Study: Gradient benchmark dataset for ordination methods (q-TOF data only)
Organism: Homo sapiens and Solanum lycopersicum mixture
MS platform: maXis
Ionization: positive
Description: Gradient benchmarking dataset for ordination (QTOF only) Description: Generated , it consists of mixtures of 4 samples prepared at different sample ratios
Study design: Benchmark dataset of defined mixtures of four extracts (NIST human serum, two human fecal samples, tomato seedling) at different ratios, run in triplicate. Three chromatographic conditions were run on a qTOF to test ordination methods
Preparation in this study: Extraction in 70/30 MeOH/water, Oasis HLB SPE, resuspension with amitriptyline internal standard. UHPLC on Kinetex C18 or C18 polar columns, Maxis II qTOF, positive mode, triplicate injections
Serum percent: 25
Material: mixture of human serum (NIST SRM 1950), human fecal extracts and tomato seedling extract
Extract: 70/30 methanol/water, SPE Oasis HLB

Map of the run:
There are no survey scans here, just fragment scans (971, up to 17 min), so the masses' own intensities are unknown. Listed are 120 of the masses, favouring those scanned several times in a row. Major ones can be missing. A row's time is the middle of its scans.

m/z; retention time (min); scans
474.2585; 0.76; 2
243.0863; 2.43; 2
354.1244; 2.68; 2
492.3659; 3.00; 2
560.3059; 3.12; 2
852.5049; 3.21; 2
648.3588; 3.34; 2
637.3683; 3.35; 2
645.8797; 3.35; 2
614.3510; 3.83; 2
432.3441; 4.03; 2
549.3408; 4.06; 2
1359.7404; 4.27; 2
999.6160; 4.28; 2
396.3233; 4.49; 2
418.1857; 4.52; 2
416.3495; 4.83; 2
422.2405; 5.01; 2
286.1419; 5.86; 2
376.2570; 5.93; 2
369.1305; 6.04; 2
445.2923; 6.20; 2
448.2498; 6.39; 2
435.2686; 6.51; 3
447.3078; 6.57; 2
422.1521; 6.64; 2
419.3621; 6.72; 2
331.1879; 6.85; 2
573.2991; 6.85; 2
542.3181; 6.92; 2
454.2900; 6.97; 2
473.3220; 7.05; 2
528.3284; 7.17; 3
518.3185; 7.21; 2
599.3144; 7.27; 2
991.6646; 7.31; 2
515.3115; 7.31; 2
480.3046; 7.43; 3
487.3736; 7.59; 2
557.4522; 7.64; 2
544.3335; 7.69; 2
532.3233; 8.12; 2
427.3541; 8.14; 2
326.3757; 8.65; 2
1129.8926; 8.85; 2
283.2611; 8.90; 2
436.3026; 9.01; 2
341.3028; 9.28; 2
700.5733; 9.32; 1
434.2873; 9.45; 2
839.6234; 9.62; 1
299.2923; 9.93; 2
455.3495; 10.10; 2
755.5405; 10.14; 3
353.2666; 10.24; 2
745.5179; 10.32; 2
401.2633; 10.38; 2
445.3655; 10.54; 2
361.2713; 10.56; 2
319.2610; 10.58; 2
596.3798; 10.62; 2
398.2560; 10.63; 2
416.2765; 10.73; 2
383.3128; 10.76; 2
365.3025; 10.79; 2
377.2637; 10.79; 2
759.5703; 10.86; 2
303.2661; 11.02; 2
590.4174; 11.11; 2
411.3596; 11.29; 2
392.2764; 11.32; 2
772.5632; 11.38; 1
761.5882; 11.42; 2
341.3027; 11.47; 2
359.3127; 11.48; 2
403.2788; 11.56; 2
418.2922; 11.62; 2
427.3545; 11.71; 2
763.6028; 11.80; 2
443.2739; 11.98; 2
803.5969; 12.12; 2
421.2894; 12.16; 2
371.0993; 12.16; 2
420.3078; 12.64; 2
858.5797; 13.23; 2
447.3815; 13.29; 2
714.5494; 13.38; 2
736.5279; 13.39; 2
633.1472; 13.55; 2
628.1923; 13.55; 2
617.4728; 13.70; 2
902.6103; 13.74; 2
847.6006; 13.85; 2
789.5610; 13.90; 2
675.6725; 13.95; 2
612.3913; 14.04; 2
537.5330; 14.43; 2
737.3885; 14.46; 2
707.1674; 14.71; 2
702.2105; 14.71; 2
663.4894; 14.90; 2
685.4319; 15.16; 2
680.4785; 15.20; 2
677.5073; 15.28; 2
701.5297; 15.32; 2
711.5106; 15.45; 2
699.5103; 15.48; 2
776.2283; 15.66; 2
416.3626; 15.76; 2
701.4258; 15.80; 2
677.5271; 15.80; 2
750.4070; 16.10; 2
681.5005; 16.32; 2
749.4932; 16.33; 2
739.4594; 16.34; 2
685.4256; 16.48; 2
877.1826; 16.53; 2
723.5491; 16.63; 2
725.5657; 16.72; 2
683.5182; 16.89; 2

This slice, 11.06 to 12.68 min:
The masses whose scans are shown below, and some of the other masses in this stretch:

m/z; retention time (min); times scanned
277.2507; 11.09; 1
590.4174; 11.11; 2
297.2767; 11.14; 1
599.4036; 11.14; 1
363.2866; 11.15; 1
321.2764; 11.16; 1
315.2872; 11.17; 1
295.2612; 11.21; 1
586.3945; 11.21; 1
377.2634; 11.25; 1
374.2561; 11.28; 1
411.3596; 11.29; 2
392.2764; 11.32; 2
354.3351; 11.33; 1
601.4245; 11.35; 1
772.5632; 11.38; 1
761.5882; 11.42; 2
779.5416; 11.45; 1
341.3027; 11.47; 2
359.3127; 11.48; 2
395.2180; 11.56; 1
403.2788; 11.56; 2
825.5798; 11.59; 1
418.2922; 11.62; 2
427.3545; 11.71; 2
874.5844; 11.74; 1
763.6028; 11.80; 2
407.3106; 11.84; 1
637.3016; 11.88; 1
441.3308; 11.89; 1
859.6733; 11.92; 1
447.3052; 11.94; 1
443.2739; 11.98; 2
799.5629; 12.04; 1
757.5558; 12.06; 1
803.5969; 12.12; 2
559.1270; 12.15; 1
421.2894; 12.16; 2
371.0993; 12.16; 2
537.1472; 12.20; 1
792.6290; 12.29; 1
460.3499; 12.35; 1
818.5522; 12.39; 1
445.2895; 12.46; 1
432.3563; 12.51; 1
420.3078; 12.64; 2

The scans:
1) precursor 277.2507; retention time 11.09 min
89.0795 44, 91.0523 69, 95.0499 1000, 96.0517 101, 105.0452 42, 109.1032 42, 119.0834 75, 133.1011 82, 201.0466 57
Composition C19H33O+; not identified further. This scan alone may not settle the call.

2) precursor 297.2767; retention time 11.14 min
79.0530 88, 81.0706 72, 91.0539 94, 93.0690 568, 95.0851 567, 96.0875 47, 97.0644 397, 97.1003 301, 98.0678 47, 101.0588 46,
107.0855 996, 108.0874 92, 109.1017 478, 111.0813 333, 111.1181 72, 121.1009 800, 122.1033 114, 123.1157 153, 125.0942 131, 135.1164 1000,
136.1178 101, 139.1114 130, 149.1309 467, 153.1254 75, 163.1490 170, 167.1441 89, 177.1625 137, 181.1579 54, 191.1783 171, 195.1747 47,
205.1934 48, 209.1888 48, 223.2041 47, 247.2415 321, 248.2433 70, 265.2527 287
Ion C19H37O2+, likely [M+H]+ of C19H36O2; structure open. Class: Fatty Acyls.
Fragment ions:
81.0706 C6H9+
91.0539 C7H7+
93.0690 C7H9+
95.0851 C7H11+
97.0644 C6H9O+
97.1003 C7H13+
101.0588 C5H9O2+
107.0855 C8H11+
109.1017 C8H13+
121.1009 C9H13+
123.1157 C9H15+
135.1164 C10H15+
139.1114 C9H15O+
181.1579 C12H21O+
195.1747 C13H23O+
209.1888 C14H25O+ (loss of C5H12O)
223.2041 C15H27O+ (loss of C4H10O)
247.2415 C18H31+
265.2527 C18H33O+ (loss of CH4O)

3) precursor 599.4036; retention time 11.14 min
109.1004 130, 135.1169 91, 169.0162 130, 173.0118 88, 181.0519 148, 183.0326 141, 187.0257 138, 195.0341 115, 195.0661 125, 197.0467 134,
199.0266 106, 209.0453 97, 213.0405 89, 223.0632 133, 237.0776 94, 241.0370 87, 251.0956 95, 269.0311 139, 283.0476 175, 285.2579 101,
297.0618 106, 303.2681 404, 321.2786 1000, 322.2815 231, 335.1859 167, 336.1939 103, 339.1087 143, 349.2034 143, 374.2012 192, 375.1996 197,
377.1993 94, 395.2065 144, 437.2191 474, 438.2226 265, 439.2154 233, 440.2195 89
By mass alone: 135.1169 C10H15+, 109.1004 C8H13+.

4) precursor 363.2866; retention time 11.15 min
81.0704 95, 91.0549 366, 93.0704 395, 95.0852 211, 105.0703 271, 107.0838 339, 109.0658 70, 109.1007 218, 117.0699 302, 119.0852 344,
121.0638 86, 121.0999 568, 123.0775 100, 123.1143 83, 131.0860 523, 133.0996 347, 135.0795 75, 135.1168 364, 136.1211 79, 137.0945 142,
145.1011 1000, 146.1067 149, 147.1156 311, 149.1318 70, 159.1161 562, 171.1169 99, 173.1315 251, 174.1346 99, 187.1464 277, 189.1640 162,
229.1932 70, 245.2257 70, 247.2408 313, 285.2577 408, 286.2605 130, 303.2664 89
Ion formula probably C23H39O3+.
Fragment ions:
81.0704 C6H9+
91.0549 C7H7+
93.0704 C7H9+
95.0852 C7H11+
105.0703 C8H9+
109.1007 C8H13+
117.0699 C9H9+
119.0852 C9H11+
121.0638 C8H9O+
121.0999 C9H13+
131.0860 C10H11+
135.0795 C9H11O+
135.1168 C10H15+
145.1011 C11H13+
147.1156 C11H15+
149.1318 C11H17+
159.1161 C12H15+
171.1169 C13H15+
173.1315 C13H17+
189.1640 C14H21+
245.2257 C18H29+
247.2408 C18H31+
285.2577 C21H33+ (loss of C2H6O3)
303.2664 C21H35O+ (loss of C2H4O2)

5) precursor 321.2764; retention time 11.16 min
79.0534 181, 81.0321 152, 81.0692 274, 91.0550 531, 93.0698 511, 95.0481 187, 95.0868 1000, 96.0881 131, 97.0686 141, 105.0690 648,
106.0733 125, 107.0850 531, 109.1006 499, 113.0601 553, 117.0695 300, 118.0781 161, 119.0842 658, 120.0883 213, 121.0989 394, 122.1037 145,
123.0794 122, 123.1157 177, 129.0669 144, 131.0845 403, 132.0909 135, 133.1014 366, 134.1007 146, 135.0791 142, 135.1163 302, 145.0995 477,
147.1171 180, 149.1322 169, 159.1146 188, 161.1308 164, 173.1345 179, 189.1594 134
Composition C21H37O2+; not identified further. This scan alone may not settle the call.
Fragment ions:
79.0534 C6H7+
81.0692 C6H9+
93.0698 C7H9+
95.0481 C6H7O+
105.0690 C8H9+
107.0850 C8H11+
109.1006 C8H13+
113.0601 C6H9O2+
117.0695 C9H9+
118.0781 C9H10+•
123.0794 C8H11O+
123.1157 C9H15+
131.0845 C10H11+
133.1014 C10H13+
135.0791 C9H11O+
135.1163 C10H15+
147.1171 C11H15+
149.1322 C11H17+

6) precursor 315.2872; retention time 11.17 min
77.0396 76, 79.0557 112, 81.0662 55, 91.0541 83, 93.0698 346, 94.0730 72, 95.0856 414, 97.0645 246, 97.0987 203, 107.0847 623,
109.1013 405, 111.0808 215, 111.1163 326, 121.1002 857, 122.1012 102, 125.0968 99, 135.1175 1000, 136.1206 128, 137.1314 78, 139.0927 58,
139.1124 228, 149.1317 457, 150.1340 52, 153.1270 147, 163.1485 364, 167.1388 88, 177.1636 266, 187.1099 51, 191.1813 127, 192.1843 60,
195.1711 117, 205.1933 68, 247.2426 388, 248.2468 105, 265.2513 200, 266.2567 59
Ion C19H39O3+, likely [M+H]+ of C19H38O3; structure open.
Fragment ions:
91.0541 C7H7+
93.0698 C7H9+
95.0856 C7H11+
97.0645 C6H9O+
107.0847 C8H11+
109.1013 C8H13+
111.0808 C7H11O+
111.1163 C8H15+
121.1002 C9H13+
137.1314 C10H17+
149.1317 C11H17+
153.1270 C10H17O+
163.1485 C12H19+
247.2426 C18H31+
265.2513 C18H33O+

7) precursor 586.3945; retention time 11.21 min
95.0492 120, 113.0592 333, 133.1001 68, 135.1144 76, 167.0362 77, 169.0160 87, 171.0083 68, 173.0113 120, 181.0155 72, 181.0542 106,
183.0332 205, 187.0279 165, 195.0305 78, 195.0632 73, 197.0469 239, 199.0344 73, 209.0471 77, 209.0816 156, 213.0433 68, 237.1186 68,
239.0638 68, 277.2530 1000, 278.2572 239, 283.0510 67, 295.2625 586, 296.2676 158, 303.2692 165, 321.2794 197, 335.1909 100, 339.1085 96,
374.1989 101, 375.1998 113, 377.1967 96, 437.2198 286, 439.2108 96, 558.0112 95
By mass alone: 133.1001 C10H13+, 95.0492 C6H7O+.

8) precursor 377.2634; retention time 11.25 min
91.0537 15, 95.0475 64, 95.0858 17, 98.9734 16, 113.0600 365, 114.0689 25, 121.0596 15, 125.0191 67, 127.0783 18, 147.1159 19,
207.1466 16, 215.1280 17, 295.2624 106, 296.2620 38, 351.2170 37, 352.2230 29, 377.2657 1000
Ion C21H38NaO4+, likely [M+Na]+ of C21H38O4; structure open. This scan alone may not settle the call.
Fragment ions:
91.0537 C7H7+
95.0475 C4H8NaO+
95.0858 C7H11+
113.0600 C6H9O2+
147.1159 C11H15+
215.1280 C11H19O4+
295.2624 C19H35O2+ (loss of C2H3NaO2)
377.2657 precursor

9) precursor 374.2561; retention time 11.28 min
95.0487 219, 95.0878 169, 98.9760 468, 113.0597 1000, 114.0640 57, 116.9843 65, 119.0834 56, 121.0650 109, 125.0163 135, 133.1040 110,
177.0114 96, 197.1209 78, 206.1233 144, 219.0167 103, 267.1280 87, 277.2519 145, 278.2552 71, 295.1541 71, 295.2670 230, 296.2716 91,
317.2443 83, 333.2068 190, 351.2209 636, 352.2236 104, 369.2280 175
By mass alone: 121.0650 C8H9O+, 113.0597 C6H9O2+.

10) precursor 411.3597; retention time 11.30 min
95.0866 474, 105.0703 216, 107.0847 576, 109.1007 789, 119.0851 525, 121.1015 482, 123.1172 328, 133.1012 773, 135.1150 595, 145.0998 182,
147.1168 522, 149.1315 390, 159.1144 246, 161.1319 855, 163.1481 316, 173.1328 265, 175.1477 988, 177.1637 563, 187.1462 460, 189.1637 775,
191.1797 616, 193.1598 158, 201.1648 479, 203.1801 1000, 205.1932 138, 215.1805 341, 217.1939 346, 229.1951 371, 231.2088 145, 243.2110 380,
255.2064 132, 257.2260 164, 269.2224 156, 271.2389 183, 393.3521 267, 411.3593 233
Ion C29H47O+, likely [M+H]+ of C29H46O; structure open.
Fragment ions:
105.0703 C8H9+
107.0847 C8H11+
109.1007 C8H13+
119.0851 C9H11+
121.1015 C9H13+
123.1172 C9H15+
133.1012 C10H13+
147.1168 C11H15+
149.1315 C11H17+
161.1319 C12H17+
163.1481 C12H19+
173.1328 C13H17+
175.1477 C13H19+
177.1637 C13H21+
189.1637 C14H21+
191.1797 C14H23+
217.1939 C16H25+
229.1951 C17H25+
243.2110 C18H27+
257.2260 C19H29+
393.3521 C29H45+ (loss of H2O)
411.3593 precursor
Chance of each structure for C29H46O [M+H]+:
0.27 CC1(C)CCC2CCC3(C)C(=CCC4C5(C)CCC(=O)C(C)(C)C5CCC43C)C2C1
0.03 CC1CCC2(C)CCC3(C)C(=CCC4C5(C)CCC(=O)C(C)C5CCC43C)C2C1C
0.70 other

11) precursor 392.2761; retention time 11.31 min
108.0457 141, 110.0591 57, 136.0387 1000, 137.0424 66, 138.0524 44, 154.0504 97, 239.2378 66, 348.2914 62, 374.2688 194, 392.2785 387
Ion formula probably C23H38NO4+. This scan alone may not settle the call.
Fragment ions:
110.0591 C6H8NO+
136.0387 C7H6NO2+
154.0504 C7H8NO3+
374.2688 C23H36NO3+ (loss of H2O)
392.2785 precursor

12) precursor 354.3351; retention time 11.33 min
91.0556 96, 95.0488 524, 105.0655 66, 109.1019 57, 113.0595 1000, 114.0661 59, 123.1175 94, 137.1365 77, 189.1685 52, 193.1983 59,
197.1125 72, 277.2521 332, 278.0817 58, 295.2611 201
Ion C22H44NO2+, likely [M]+ of C22H44NO2; structure open.
Fragment ions:
95.0488 C6H7O+
109.1019 C8H13+
113.0595 C6H9O2+
277.2521 C19H33O+
295.2611 C19H35O2+ (loss of C3H9N)
Chance of each structure for C22H44NO2 [M]+:
0.14 CCCCCCCCCCCCCC=CC(=O)CC(O)C[N+](C)(C)C (in silico)
0.86 other

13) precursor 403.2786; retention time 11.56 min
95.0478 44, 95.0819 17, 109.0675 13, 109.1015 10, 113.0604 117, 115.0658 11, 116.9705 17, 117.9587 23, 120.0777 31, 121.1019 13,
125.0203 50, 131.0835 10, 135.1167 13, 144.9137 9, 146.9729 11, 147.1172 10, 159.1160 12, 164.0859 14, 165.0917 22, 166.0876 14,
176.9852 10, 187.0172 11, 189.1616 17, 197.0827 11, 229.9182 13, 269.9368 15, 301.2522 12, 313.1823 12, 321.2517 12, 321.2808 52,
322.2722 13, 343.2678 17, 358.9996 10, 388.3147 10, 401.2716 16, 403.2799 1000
By mass alone: 159.1160 C12H15+, 147.1172 C11H15+, 135.1167 C10H15+, 109.1015 C8H13+.

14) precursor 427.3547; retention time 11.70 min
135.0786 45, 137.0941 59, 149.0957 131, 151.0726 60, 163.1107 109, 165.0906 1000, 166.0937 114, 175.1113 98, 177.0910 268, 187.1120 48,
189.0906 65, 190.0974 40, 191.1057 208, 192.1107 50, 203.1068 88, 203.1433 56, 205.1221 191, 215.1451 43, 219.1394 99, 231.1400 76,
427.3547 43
Composition C29H47O2+; not identified further.
Fragment ions:
149.0957 C10H13O+
163.1107 C11H15O+
165.0906 C10H13O2+
175.1113 C12H15O+
177.0910 C11H13O2+
187.1120 C13H15O+
189.0906 C12H13O2+
191.1057 C12H15O2+
203.1068 C13H15O2+
203.1433 C14H19O+
205.1221 C13H17O2+
427.3547 precursor
Chance of each structure for C29H46O2 [M+H]+:
0.46 CC(C)=CCCC(C)=CCCC(C)CCCC1(C)CCc2c(C)c(O)c(C)c(C)c2O1
0.54 other

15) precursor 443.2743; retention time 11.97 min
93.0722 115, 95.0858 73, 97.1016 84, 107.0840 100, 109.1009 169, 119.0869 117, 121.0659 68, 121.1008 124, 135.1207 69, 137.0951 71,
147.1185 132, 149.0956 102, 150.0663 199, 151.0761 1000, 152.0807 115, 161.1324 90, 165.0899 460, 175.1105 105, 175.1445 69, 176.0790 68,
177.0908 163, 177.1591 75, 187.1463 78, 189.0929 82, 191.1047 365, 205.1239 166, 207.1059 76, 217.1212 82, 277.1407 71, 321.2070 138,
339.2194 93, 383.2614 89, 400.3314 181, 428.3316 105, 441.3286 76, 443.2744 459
Ion formula probably C25H40NaO5+. This scan alone may not settle the call.

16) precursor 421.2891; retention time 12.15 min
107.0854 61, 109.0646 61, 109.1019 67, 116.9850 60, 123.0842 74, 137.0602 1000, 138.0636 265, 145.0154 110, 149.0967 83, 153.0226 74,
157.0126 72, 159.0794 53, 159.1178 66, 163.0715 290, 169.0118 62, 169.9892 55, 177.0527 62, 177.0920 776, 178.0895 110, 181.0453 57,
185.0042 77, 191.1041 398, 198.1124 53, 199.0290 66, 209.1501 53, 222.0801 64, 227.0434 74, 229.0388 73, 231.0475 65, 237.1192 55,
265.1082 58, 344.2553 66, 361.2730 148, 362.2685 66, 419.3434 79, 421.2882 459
By mass alone: 109.0646 C7H9O+, 107.0854 C8H11+.

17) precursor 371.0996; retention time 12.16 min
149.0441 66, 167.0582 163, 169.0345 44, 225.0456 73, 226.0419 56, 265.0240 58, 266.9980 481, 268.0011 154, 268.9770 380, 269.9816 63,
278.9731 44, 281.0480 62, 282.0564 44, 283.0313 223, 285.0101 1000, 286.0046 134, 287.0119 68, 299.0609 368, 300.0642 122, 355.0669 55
Reads as siloxane background ion.

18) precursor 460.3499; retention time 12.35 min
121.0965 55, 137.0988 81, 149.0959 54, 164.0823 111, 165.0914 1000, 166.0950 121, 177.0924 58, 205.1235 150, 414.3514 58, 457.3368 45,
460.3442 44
Ion formula probably C27H46N3O3+.
Fragment ions:
121.0965 C4H13N2O2+
149.0959 C10H13O+
164.0823 C8H10N3O+
165.0914 C10H13O2+
Chance of each structure for C27H45N3O3 [M+H]+:
0.15 CCCNCCCCNCC1CCN(C(=O)C2(C)CCc3c(C)c(O)c(C)c(C)c3O2)CC1
0.85 other

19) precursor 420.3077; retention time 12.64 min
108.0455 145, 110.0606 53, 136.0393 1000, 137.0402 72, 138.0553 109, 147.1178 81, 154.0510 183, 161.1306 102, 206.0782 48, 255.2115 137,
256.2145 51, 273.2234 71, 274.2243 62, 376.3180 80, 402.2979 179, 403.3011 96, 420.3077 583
Ion C25H42NO4+, likely [M+H]+ of C25H41NO4; structure open. This scan alone may not settle the call.
Fragment ions:
110.0606 C6H8NO+
136.0393 C7H6NO2+
138.0553 C7H8NO2+
402.2979 C25H40NO3+ (loss of H2O)
420.3077 precursor

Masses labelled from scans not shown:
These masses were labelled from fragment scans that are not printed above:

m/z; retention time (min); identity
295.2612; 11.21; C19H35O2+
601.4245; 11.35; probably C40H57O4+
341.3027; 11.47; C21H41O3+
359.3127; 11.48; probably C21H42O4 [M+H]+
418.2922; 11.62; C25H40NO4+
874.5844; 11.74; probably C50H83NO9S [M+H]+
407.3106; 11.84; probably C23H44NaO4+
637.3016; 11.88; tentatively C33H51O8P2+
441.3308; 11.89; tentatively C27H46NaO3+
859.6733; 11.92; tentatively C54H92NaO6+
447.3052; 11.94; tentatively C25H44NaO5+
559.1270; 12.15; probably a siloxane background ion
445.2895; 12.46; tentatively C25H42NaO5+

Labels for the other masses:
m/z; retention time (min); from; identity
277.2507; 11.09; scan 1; probably C19H33O+
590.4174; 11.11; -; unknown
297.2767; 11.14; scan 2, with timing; probably [M+H-H2O]+ of the molecule that gives 315.2872 (C19H38O3)
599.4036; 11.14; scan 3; unknown
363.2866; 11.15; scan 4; tentatively C23H39O3+
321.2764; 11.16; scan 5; probably C21H37O2+
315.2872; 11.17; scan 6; probably C19H38O3 [M+H]+
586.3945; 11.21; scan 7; unknown
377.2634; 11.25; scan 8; probably C21H38O4 [M+Na]+
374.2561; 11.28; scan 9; unknown
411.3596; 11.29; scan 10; probably C29H46O [M+H]+
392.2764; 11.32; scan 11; tentatively C23H38NO4+
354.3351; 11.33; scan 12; probably C22H44NO2 [M]+
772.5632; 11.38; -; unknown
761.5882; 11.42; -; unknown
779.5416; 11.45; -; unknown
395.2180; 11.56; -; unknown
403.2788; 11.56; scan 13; unknown
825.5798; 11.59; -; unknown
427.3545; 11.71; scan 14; C29H47O2+
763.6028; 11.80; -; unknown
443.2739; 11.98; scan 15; tentatively C25H40NaO5+
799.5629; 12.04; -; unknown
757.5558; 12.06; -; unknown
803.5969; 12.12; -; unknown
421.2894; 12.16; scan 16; unknown
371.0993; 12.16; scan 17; probably a siloxane background ion
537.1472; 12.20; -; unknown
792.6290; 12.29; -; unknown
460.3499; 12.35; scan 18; tentatively C27H46N3O3+
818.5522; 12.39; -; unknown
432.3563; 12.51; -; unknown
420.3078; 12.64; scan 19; probably C25H41NO4 [M+H]+

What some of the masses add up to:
- At 11.17 min, 2 masses probably come from one molecule, C19H38O3: 315.2872 [M+H]+ and 297.2767 [M+H-H2O]+.